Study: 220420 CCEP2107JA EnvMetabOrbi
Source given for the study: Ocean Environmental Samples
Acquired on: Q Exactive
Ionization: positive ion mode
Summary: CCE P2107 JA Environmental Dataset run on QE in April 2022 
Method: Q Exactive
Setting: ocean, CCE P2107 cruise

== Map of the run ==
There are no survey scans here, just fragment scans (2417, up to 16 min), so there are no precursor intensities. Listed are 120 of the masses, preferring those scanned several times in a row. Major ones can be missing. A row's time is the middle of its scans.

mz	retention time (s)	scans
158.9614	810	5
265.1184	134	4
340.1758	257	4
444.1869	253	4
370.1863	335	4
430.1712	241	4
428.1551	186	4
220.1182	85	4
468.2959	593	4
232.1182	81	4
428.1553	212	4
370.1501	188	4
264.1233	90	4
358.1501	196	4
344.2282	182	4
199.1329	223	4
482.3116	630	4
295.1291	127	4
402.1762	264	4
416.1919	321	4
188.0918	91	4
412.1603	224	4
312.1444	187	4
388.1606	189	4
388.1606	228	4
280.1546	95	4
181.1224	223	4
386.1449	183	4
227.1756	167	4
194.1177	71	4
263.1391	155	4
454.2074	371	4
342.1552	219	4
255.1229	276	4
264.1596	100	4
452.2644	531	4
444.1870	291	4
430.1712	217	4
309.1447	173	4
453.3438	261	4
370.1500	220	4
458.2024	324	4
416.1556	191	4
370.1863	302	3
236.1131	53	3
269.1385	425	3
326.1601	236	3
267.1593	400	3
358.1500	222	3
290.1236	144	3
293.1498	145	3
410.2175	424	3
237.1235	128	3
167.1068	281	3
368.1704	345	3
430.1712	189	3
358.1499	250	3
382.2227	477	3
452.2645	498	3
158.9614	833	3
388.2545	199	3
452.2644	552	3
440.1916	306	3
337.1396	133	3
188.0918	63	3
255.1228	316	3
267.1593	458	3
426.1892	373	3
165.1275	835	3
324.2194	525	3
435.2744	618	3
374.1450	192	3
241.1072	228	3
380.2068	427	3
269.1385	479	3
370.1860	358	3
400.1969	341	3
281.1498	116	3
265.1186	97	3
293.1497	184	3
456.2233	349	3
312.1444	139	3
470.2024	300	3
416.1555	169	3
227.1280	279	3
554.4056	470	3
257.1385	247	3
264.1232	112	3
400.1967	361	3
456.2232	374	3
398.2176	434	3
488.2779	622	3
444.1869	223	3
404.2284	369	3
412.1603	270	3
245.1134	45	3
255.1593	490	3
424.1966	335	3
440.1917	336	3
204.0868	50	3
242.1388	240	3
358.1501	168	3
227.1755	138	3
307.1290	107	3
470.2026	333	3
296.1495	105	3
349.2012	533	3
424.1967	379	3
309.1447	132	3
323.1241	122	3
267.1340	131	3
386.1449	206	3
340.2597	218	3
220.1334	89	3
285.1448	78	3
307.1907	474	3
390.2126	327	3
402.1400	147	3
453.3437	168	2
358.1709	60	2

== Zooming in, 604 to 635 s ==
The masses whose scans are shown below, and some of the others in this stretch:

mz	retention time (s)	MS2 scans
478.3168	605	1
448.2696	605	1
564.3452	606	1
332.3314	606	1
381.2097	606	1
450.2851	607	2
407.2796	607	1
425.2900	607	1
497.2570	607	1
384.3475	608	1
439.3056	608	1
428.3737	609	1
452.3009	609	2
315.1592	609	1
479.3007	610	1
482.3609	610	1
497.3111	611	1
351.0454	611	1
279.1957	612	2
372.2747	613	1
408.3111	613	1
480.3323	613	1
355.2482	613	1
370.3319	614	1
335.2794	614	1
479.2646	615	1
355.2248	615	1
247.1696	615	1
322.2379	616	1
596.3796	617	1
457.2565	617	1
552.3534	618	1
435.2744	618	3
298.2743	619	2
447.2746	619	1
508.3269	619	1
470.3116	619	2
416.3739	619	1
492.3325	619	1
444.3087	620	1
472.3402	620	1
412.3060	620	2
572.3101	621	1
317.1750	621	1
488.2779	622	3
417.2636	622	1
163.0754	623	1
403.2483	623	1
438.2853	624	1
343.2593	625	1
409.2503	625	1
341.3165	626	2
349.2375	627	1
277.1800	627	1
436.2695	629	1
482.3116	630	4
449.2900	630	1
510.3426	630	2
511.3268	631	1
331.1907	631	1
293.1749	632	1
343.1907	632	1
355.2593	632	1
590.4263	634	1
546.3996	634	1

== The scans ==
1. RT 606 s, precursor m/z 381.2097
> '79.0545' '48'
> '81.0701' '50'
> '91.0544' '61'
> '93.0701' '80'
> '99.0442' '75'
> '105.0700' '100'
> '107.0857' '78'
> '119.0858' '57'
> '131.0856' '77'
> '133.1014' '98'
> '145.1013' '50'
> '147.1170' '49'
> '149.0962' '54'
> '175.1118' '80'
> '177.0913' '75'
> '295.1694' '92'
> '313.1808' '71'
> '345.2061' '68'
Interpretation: Precursor ion composition C21H33O4S+; no structure assigned.
Peak formulas, by exact mass: 345.2061 C21H29O4+; 313.1808 C20H25O3+; 295.1694 C20H23O2+; 177.0913 C11H13O2+; 175.1118 C12H15O+; 147.1170 C11H15+; 119.0858 C9H11+; 107.0857 C8H11+; 105.0700 C8H9+; 99.0442 C5H7O2+; 93.0701 C7H9+; 91.0544 C7H7+; 81.0701 C6H9+; 79.0545 C6H7+

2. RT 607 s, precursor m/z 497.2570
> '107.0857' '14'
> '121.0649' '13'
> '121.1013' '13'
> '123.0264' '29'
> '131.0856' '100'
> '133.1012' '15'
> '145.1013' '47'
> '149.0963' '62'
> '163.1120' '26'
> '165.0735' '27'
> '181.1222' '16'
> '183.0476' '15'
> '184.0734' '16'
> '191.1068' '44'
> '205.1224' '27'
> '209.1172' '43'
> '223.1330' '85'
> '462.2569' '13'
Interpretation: By mass alone: 163.1120 C11H15O+, 121.0649 C8H9O+, 107.0857 C8H11+.

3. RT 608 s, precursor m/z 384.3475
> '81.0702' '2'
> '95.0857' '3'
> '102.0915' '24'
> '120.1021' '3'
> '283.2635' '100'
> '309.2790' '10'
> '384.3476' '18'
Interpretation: Best ion formula, uncertain: C23H46NO3+. Confidence 0.85.
Ranked candidates for C23H45NO3 [M+H]+: 2-[2-hydroxyethyl(methyl)amino]ethyl (Z)-octadec-9-enoate, CCCCCCCCC=CCCCCCCCC(=O)OCCN(C)CCO (10%); Serinolamide A, CCCCCCCCCCCCCC=CCCC(=O)N(C)C(CO)COC (3%); something else (87%)
Peak formulas, by exact mass: 384.3476 precursor; 309.2790 C20H37O2+ loss of C3H9NO; 283.2635 C18H35O2+; 102.0915 C5H12NO+

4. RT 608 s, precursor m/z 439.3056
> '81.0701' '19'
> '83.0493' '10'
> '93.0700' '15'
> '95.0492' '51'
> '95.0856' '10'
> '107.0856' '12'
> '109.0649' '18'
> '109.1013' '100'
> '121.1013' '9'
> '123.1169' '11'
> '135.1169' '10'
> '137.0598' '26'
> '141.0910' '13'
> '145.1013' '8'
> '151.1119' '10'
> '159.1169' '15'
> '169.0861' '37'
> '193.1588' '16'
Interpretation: The ion is C25H43O6+. Confidence 0.99.
Peak formulas, by exact mass: 193.1588 C13H21O+; 169.0861 C9H13O3+; 159.1169 C12H15+; 151.1119 C10H15O+; 141.0910 C8H13O2+; 137.0598 C8H9O2+; 135.1169 C10H15+; 123.1169 C9H15+; 109.1013 C8H13+; 109.0649 C7H9O+; 107.0856 C8H11+; 95.0856 C7H11+; 95.0492 C6H7O+; 93.0700 C7H9+; 83.0493 C5H7O+; 81.0701 C6H9+

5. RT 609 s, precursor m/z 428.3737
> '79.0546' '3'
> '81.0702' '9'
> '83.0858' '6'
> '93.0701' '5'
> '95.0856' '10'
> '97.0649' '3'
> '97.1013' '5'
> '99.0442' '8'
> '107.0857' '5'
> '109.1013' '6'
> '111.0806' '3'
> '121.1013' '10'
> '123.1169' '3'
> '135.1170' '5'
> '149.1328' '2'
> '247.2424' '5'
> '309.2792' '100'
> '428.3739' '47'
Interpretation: The ion is C25H50NO4+. Confidence 0.91.
Peak formulas, by exact mass: 428.3739 precursor; 309.2792 C20H37O2+; 135.1170 C10H15+; 109.1013 C8H13+; 107.0857 C8H11+; 99.0442 C5H7O2+; 97.1013 C7H13+; 95.0856 C7H11+; 93.0701 C7H9+; 83.0858 C6H11+; 81.0702 C6H9+

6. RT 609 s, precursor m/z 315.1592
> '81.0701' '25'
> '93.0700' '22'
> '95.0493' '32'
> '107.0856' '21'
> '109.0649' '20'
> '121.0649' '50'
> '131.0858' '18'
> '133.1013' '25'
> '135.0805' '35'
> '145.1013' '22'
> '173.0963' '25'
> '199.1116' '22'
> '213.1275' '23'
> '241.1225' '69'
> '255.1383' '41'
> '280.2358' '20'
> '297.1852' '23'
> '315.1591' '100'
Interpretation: The ion is C19H23O4+. Confidence 1.00.
Peak formulas, by exact mass: 315.1591 precursor; 255.1383 C17H19O2+ loss of C2H4O2; 241.1225 C16H17O2+ loss of C3H6O2; 213.1275 C15H17O+; 199.1116 C14H15O+; 173.0963 C12H13O+; 135.0805 C9H11O+; 121.0649 C8H9O+; 109.0649 C7H9O+; 107.0856 C8H11+; 95.0493 C6H7O+; 93.0700 C7H9+; 81.0701 C6H9+

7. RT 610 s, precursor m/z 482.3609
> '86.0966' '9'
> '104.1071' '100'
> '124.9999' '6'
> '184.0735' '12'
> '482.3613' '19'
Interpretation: Probably LPC O-16:0, C24H52NO6P, as [M+H]+. Confidence 0.84.
Peak formulas, by exact mass: 482.3613 precursor; 184.0735 C5H15NO4P+; 124.9999 C2H6O4P+; 104.1071 C5H14NO+; 86.0966 C5H12N+

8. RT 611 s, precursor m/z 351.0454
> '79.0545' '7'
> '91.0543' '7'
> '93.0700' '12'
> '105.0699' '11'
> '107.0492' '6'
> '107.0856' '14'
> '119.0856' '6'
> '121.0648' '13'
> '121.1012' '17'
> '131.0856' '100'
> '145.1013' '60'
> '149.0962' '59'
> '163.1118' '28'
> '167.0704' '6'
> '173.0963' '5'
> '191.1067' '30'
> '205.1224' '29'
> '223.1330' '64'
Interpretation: By mass alone: 121.0648 C8H9O+, 119.0856 C9H11+, 107.0856 C8H11+, 107.0492 C7H7O+, 105.0699 C8H9+, 93.0700 C7H9+, 91.0543 C7H7+, 79.0545 C6H7+.

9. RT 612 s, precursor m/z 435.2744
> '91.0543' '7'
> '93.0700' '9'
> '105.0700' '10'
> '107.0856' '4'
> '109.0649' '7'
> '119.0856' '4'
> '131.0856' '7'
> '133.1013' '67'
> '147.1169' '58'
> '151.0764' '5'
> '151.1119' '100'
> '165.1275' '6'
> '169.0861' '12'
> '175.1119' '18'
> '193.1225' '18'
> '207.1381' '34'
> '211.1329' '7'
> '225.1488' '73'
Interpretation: Ion C25H39O6+, likely [M+H]+ of C25H38O6; structure open. Confidence 0.87. Class: Fatty Acyls.
Peak formulas, by exact mass: 225.1488 C13H21O3+; 211.1329 C12H19O3+; 207.1381 C13H19O2+; 193.1225 C12H17O2+; 175.1119 C12H15O+; 169.0861 C9H13O3+; 165.1275 C11H17O+; 151.1119 C10H15O+; 151.0764 C9H11O2+; 147.1169 C11H15+; 119.0856 C9H11+; 109.0649 C7H9O+; 107.0856 C8H11+; 105.0700 C8H9+; 93.0700 C7H9+; 91.0543 C7H7+

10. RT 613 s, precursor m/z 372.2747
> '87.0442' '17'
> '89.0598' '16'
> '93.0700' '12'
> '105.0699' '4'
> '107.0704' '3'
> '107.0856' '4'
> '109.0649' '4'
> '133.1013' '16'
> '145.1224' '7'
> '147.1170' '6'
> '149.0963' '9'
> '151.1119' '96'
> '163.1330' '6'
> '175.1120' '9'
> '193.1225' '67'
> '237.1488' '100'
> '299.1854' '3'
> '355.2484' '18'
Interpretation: Ion C20H38NO5+, likely [M+NH4]+ of C20H34O5; structure open. Confidence 1.00.
Ranked candidates for C20H34O5 [M+NH4]+: CCC=CCC1C(=O)CCC1CC(=O)OCCOCCOCCCC (in silico) (15%); something else (85%)
Peak formulas, by exact mass: 355.2484 C20H35O5+ loss of NH3; 193.1225 C12H17O2+; 175.1120 C12H15O+; 163.1330 C8H19O3+; 151.1119 C10H15O+; 147.1170 C11H15+; 145.1224 C8H17O2+; 93.0700 C7H9+; 87.0442 C4H7O2+

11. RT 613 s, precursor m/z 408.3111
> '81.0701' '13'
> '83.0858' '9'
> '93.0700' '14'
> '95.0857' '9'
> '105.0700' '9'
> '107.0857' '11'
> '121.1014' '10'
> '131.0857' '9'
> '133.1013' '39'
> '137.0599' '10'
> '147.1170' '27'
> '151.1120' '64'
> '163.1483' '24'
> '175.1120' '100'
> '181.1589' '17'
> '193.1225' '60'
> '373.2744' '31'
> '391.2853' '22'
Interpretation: Ion C24H42NO4+, likely [M+NH4]+ of C24H38O4; structure open. Confidence 0.85.
Peak formulas, by exact mass: 391.2853 C24H39O4+ loss of NH3; 373.2744 C24H37O3+ loss of H2O + NH3; 193.1225 C12H17O2+; 181.1589 C12H21O+; 175.1120 C12H15O+; 163.1483 C12H19+; 151.1120 C10H15O+; 147.1170 C11H15+; 137.0599 C8H9O2+; 107.0857 C8H11+; 105.0700 C8H9+; 95.0857 C7H11+; 93.0700 C7H9+; 83.0858 C6H11+; 81.0701 C6H9+

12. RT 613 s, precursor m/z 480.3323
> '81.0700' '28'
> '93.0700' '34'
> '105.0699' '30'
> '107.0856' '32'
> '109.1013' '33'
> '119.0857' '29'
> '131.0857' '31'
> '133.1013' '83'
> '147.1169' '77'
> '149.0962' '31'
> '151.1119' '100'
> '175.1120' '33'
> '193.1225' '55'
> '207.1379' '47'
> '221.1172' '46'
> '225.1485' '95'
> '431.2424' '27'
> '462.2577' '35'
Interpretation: The ion is C27H46NO6+. Confidence 0.93.
Peak formulas, by exact mass: 225.1485 C13H21O3+; 221.1172 C13H17O3+; 207.1379 C13H19O2+; 193.1225 C12H17O2+; 175.1120 C12H15O+; 151.1119 C10H15O+; 147.1169 C11H15+; 119.0857 C9H11+; 109.1013 C8H13+; 107.0856 C8H11+; 105.0699 C8H9+; 93.0700 C7H9+; 81.0700 C6H9+

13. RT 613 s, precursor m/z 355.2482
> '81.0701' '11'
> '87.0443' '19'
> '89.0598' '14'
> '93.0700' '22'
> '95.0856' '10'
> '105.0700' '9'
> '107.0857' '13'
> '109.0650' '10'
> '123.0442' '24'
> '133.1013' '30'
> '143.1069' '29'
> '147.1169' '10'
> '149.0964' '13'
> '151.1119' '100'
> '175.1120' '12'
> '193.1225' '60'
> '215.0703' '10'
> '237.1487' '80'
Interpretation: Appears at about the same time as scan 10, and together they fit one molecule, C20H34O5, as [M+NH4]+ there and [M+H]+ here. So this ion is probably C20H35O5+.
Ranked candidates for C20H34O5 [M+H]+: CCC=CCC1C(=O)CCC1CC(=O)OCCOCCOCCCC (in silico) (16%); something else (84%)
Peak formulas, by exact mass: 237.1487 C14H21O3+; 193.1225 C12H17O2+; 175.1120 C12H15O+; 151.1119 C10H15O+; 147.1169 C11H15+; 143.1069 C8H15O2+; 123.0442 C7H7O2+; 109.0650 C7H9O+; 107.0857 C8H11+; 105.0700 C8H9+; 95.0856 C7H11+; 93.0700 C7H9+; 87.0443 C4H7O2+; 81.0701 C6H9+

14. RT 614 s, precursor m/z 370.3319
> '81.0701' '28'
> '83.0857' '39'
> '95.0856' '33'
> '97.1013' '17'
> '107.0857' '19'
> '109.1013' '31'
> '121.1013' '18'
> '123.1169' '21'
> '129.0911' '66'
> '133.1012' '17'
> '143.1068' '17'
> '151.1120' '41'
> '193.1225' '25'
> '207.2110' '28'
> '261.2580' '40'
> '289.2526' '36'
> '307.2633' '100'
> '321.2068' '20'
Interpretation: Ion C22H44NO3+, likely [M+NH4]+ of C22H40O3; structure open. Confidence 0.88.
Peak formulas, by exact mass: 307.2633 C20H35O2+; 289.2526 C20H33O+; 261.2580 C19H33+; 207.2110 C15H27+; 193.1225 C12H17O2+; 151.1120 C10H15O+; 143.1068 C8H15O2+; 129.0911 C7H13O2+; 123.1169 C9H15+; 109.1013 C8H13+; 107.0857 C8H11+; 97.1013 C7H13+; 95.0856 C7H11+; 83.0857 C6H11+; 81.0701 C6H9+

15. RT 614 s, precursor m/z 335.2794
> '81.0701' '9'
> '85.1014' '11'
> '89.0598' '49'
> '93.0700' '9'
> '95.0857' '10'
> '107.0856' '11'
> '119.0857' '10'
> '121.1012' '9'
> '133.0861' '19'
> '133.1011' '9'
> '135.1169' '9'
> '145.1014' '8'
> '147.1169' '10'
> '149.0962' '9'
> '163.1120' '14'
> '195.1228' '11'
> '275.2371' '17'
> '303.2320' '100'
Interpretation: Ion C18H39O5+, likely [M+H]+ of C18H38O5; structure open. Confidence 0.98. Class: Organooxygen compounds.
Ranked candidates for C18H38O5 [M+H]+: 2-[2-[2-(2-decoxyethoxy)ethoxy]ethoxy]ethanol, CCCCCCCCCCOCCOCCOCCOCCO (18%); something else (82%)
Peak formulas, by exact mass: 195.1228 C8H19O5+; 163.1120 C11H15O+; 147.1169 C11H15+; 135.1169 C10H15+; 119.0857 C9H11+; 107.0856 C8H11+; 95.0857 C7H11+; 93.0700 C7H9+; 85.1014 C6H13+; 81.0701 C6H9+

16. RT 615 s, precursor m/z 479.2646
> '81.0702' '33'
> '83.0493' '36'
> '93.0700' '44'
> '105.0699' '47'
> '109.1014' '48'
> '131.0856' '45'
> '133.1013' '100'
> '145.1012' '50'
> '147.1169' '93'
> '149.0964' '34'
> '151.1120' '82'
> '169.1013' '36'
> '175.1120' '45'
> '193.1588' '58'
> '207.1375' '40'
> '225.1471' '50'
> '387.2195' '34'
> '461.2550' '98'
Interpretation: Ion C26H39O8+, likely [M+H]+ of C26H38O8; structure open. Confidence 0.86.
Peak formulas, by exact mass: 461.2550 C26H37O7+ loss of H2O; 207.1375 C13H19O2+; 193.1588 C13H21O+; 175.1120 C12H15O+; 169.1013 C13H13+; 151.1120 C10H15O+; 147.1169 C11H15+; 109.1014 C8H13+; 105.0699 C8H9+; 93.0700 C7H9+; 83.0493 C5H7O+; 81.0702 C6H9+

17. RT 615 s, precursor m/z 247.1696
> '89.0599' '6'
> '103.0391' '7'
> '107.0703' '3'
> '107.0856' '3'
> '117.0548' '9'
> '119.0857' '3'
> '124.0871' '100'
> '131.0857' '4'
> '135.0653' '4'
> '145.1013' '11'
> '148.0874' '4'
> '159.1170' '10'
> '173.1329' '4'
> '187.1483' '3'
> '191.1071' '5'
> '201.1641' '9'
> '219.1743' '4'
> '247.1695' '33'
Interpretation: The ion is C16H23O2+. This scan alone may not settle the call.

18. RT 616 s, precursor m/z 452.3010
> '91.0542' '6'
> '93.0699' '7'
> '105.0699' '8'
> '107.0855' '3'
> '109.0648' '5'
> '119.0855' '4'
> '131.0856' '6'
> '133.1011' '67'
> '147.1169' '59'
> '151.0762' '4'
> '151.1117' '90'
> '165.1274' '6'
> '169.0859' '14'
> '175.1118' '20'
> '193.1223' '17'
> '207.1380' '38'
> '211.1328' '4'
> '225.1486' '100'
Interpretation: Ion C25H42NO6+, likely [M+NH4]+ of C25H38O6; structure open. Confidence 0.99. Class: Fatty Acyls.
Peak formulas, by exact mass: 225.1486 C13H21O3+; 211.1328 C12H19O3+; 207.1380 C13H19O2+; 193.1223 C12H17O2+; 175.1118 C12H15O+; 169.0859 C9H13O3+; 165.1274 C11H17O+; 151.1117 C10H15O+; 151.0762 C9H11O2+; 147.1169 C11H15+; 109.0648 C7H9O+; 105.0699 C8H9+; 93.0699 C7H9+; 91.0542 C7H7+

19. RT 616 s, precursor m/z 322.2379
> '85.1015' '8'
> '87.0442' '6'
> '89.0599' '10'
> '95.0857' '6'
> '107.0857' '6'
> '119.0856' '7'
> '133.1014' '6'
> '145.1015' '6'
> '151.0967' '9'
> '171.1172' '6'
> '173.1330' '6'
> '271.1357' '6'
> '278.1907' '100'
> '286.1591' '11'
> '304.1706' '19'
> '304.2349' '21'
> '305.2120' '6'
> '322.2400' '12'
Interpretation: Ion C19H32NO3+, likely [M+NH4]+ of C19H28O3; structure open. Some main peaks are unassigned, so the spectrum may be mixed.

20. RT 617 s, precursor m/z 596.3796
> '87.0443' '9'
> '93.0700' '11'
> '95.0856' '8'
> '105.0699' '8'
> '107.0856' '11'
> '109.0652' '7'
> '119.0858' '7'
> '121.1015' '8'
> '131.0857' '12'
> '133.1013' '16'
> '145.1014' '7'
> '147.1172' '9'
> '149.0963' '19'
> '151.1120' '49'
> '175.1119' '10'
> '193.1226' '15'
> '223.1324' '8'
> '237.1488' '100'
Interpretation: Tentatively CCC=CCC1C(=O)CCC1CC(=O)OCCOCCOCCOCCOC(=O)CC1CCC(=O)C1CC=CCC or a related isomer (C32H50O9, [M+NH4]+). Confidence 0.51.
Ranked candidates for C32H50O9 [M+NH4]+: CCC=CCC1C(=O)CCC1CC(=O)OCCOCCOCCOCCOC(=O)CC1CCC(=O)C1CC=CCC (23%); something else (77%)
Peak formulas, by exact mass: 237.1488 C14H21O3+; 223.1324 C13H19O3+; 193.1226 C12H17O2+; 175.1119 C12H15O+; 151.1120 C10H15O+; 147.1172 C11H15+; 119.0858 C9H11+; 109.0652 C7H9O+; 107.0856 C8H11+; 105.0699 C8H9+; 95.0856 C7H11+; 93.0700 C7H9+; 87.0443 C4H7O2+

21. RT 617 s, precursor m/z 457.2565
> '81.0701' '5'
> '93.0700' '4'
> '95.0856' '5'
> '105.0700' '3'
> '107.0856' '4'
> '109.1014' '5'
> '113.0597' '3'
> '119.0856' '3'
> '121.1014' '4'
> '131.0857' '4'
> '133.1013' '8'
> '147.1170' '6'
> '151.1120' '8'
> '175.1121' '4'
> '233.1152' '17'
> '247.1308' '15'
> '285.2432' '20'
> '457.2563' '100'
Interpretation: Appears at about the same time as scan 9, and the two masses fit one molecule, C25H38O6, as [M+H]+ there and [M+Na]+ here. That would make the ion C25H38NaO6+.
Peak formulas, by exact mass: 457.2563 precursor; 285.2432 C17H33O3+; 247.1308 C13H20NaO3+; 233.1152 C12H18NaO3+; 175.1121 C12H15O+; 151.1120 C10H15O+; 147.1170 C11H15+; 119.0856 C9H11+; 113.0597 C6H9O2+; 109.1014 C8H13+; 107.0856 C8H11+; 105.0700 C8H9+; 95.0856 C7H11+; 93.0700 C7H9+; 81.0701 C6H9+

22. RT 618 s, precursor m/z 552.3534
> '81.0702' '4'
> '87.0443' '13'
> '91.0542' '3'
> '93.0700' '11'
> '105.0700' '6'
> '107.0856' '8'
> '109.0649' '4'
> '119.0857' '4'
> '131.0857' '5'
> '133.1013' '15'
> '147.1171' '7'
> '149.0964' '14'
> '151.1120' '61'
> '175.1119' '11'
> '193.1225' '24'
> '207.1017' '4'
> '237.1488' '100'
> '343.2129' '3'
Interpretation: Best ion formula, uncertain: C30H50NO8+. Confidence 0.81.
Peak formulas, by exact mass: 237.1488 C14H21O3+; 207.1017 C12H15O3+; 193.1225 C12H17O2+; 175.1119 C12H15O+; 151.1120 C10H15O+; 147.1171 C11H15+; 119.0857 C9H11+; 109.0649 C7H9O+; 107.0856 C8H11+; 105.0700 C8H9+; 93.0700 C7H9+; 87.0443 C4H7O2+

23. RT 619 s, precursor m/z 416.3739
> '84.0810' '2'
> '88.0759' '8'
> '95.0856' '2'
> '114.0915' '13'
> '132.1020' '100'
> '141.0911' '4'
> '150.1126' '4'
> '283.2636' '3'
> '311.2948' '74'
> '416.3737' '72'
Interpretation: Tentatively CCCCCCCCCCCCCCCCCC(=O)OCCN(CCO)CCO or a related isomer (C24H49NO4, [M+H]+). Confidence 0.64. Class: Fatty Acyls.
Peak formulas, by exact mass: 416.3737 precursor; 311.2948 C20H39O2+; 150.1126 C6H16NO3+; 141.0911 C8H13O2+; 132.1020 C6H14NO2+; 114.0915 C6H12NO+; 88.0759 C4H10NO+

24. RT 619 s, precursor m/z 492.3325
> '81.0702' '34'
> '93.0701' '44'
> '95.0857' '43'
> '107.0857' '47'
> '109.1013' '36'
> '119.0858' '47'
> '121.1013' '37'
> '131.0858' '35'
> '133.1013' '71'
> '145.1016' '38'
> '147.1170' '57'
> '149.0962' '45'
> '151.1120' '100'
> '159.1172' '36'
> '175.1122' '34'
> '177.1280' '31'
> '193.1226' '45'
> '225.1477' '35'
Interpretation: Ion C28H46NO6+, likely [M+NH4]+ of C28H42O6; structure open. Confidence 0.97.
Ranked candidates for C28H42O6 [M+NH4]+: Ambruticin, CCC1OC(C(C)=CC(C)C=CC2C(C)C2C=CC2OC(CC(=O)O)CC(O)C2O)CC=C1C (10%); something else (90%)
Peak formulas, by exact mass: 193.1226 C12H17O2+; 177.1280 C12H17O+; 175.1122 C12H15O+; 159.1172 C12H15+; 151.1120 C10H15O+; 147.1170 C11H15+; 119.0858 C9H11+; 109.1013 C8H13+; 107.0857 C8H11+; 95.0857 C7H11+; 93.0701 C7H9+; 81.0702 C6H9+

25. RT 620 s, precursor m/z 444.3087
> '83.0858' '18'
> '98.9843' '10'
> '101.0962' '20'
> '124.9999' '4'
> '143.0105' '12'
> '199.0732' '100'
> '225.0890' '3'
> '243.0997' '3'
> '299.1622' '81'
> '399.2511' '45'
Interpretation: Ion C20H47NO7P+, likely [M+NH4]+ of C20H43O7P; structure open. Confidence 0.85.
Ranked candidates for C20H43O7P [M+NH4]+: CCCCCCOCCOP(=O)(OCCOCCCC)OCCOCCCC (in silico) (10%); something else (90%)
Peak formulas, by exact mass: 399.2511 C18H40O7P+ loss of C2H7N; 299.1622 C12H28O6P+; 199.0732 C6H16O5P+; 143.0105 C2H8O5P+; 101.0962 C6H13O+; 98.9843 H4O4P+; 83.0858 C6H11+

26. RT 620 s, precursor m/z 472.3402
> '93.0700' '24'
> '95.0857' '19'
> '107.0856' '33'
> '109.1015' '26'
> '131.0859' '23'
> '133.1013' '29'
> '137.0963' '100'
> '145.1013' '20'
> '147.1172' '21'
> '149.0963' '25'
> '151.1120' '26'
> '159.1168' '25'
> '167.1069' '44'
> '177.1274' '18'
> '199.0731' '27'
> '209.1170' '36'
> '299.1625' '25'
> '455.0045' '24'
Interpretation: By mass alone: 167.1069 C10H15O2+, 159.1168 C12H15+, 151.1120 C10H15O+, 147.1172 C11H15+, 137.0963 C9H13O+, 109.1015 C8H13+, 107.0856 C8H11+, 95.0857 C7H11+, 93.0700 C7H9+.

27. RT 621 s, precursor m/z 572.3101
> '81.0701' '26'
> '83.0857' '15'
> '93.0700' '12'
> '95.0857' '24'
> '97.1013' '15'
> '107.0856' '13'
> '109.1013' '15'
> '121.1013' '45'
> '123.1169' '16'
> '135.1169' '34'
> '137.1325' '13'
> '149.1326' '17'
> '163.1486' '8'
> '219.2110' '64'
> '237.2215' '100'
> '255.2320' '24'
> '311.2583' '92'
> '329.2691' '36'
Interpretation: Probably SQMG 16:1, C25H46O11S, as [M+NH4]+. Confidence 0.78.
Peak formulas, by exact mass: 329.2691 C19H37O4+; 311.2583 C19H35O3+; 255.2320 C16H31O2+; 237.2215 C16H29O+; 219.2110 C16H27+; 163.1486 C12H19+; 149.1326 C11H17+; 137.1325 C10H17+; 135.1169 C10H15+; 123.1169 C9H15+; 109.1013 C8H13+; 107.0856 C8H11+; 97.1013 C7H13+; 95.0857 C7H11+; 93.0700 C7H9+; 83.0857 C6H11+; 81.0701 C6H9+

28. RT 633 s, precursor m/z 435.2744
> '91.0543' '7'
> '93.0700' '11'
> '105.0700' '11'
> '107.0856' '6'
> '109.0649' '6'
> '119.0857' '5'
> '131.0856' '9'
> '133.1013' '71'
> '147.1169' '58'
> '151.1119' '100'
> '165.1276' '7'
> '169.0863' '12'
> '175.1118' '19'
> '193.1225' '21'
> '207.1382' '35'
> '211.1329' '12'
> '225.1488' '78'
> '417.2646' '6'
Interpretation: The ion is C25H39O6+. Confidence 0.99. Class: Fatty Acyls.
Peak formulas, by exact mass: 417.2646 C25H37O5+ loss of H2O; 225.1488 C13H21O3+; 211.1329 C12H19O3+; 207.1382 C13H19O2+; 193.1225 C12H17O2+; 175.1118 C12H15O+; 169.0863 C9H13O3+; 165.1276 C11H17O+; 151.1119 C10H15O+; 147.1169 C11H15+; 119.0857 C9H11+; 109.0649 C7H9O+; 107.0856 C8H11+; 105.0700 C8H9+; 93.0700 C7H9+; 91.0543 C7H7+

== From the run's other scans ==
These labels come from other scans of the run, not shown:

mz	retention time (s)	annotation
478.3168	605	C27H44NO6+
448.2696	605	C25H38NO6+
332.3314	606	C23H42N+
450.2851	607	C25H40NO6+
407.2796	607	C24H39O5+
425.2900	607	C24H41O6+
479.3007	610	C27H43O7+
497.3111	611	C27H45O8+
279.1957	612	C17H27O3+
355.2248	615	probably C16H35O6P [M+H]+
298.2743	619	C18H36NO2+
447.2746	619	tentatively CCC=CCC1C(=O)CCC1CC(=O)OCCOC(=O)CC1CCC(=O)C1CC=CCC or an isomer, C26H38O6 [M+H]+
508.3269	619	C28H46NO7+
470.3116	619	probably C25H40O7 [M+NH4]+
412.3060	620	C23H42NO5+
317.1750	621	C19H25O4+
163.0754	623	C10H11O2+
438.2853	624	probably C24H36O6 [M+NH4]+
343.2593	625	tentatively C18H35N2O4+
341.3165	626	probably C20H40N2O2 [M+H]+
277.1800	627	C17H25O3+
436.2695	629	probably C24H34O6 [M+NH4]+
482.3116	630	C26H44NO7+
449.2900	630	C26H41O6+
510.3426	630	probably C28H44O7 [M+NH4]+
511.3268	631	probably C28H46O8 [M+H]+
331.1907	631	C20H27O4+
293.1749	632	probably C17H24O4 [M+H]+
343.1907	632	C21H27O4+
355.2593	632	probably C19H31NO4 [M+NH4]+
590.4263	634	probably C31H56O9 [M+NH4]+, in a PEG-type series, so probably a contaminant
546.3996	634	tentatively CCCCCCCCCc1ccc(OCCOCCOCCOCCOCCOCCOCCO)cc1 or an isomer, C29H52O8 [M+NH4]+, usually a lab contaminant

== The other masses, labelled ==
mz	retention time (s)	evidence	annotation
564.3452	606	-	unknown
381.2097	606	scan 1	C21H33O4S+
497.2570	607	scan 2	unknown
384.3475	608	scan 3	tentatively C23H46NO3+
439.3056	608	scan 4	C25H43O6+
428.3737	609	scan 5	C25H50NO4+
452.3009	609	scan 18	probably C25H38O6 [M+NH4]+
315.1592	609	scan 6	C19H23O4+
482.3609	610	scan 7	likely LPC O-16:0, C24H52NO6P [M+H]+
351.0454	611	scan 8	unknown
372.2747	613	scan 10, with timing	probably [M+NH4]+ of the molecule that gives 355.2482 (C20H34O5)
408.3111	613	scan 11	probably C24H38O4 [M+NH4]+
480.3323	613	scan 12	C27H46NO6+
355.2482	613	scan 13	probably C20H34O5 [M+H]+
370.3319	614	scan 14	probably C22H40O3 [M+NH4]+
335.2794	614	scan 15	probably C18H38O5 [M+H]+
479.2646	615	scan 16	probably C26H38O8 [M+H]+
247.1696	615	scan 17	probably C16H23O2+
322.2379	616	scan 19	probably C19H28O3 [M+NH4]+ (the spectrum may be mixed)
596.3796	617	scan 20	tentatively CCC=CCC1C(=O)CCC1CC(=O)OCCOCCOCCOCCOC(=O)CC1CCC(=O)C1CC=CCC or an isomer, C32H50O9 [M+NH4]+, usually a lab contaminant
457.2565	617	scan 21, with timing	probably [M+Na]+ of the molecule that gives 435.2744 (C25H38O6)
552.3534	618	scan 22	tentatively C30H50NO8+
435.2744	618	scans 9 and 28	probably C25H38O6 [M+H]+
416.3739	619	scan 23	tentatively CCCCCCCCCCCCCCCCCC(=O)OCCN(CCO)CCO or an isomer, C24H49NO4 [M+H]+, usually a lab contaminant
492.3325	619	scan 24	probably C28H42O6 [M+NH4]+
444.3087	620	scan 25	probably C20H43O7P [M+NH4]+
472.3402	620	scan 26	unknown
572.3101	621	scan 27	likely SQMG 16:1, C25H46O11S [M+NH4]+
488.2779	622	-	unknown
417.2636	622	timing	probably [M+H-H2O]+ of the molecule that gives 435.2744 (C25H38O6)
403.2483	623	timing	probably [M+H-H2O]+ of the molecule that gives 438.2853 (C24H36O6)
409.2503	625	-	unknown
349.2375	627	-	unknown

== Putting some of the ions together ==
- At 613 s, 2 masses probably come from one molecule, C20H34O5: 355.2482 [M+H]+ and 372.2747 [M+NH4]+.
- At 618 s, 3 masses probably come from one molecule, C25H38O6: 435.2744 [M+H]+, 457.2565 [M+Na]+ and 417.2636 [M+H-H2O]+.
- At 624 s, 2 masses probably come from one molecule, C24H36O6: 438.2853 [M+NH4]+ and 403.2483 [M+H-H2O]+.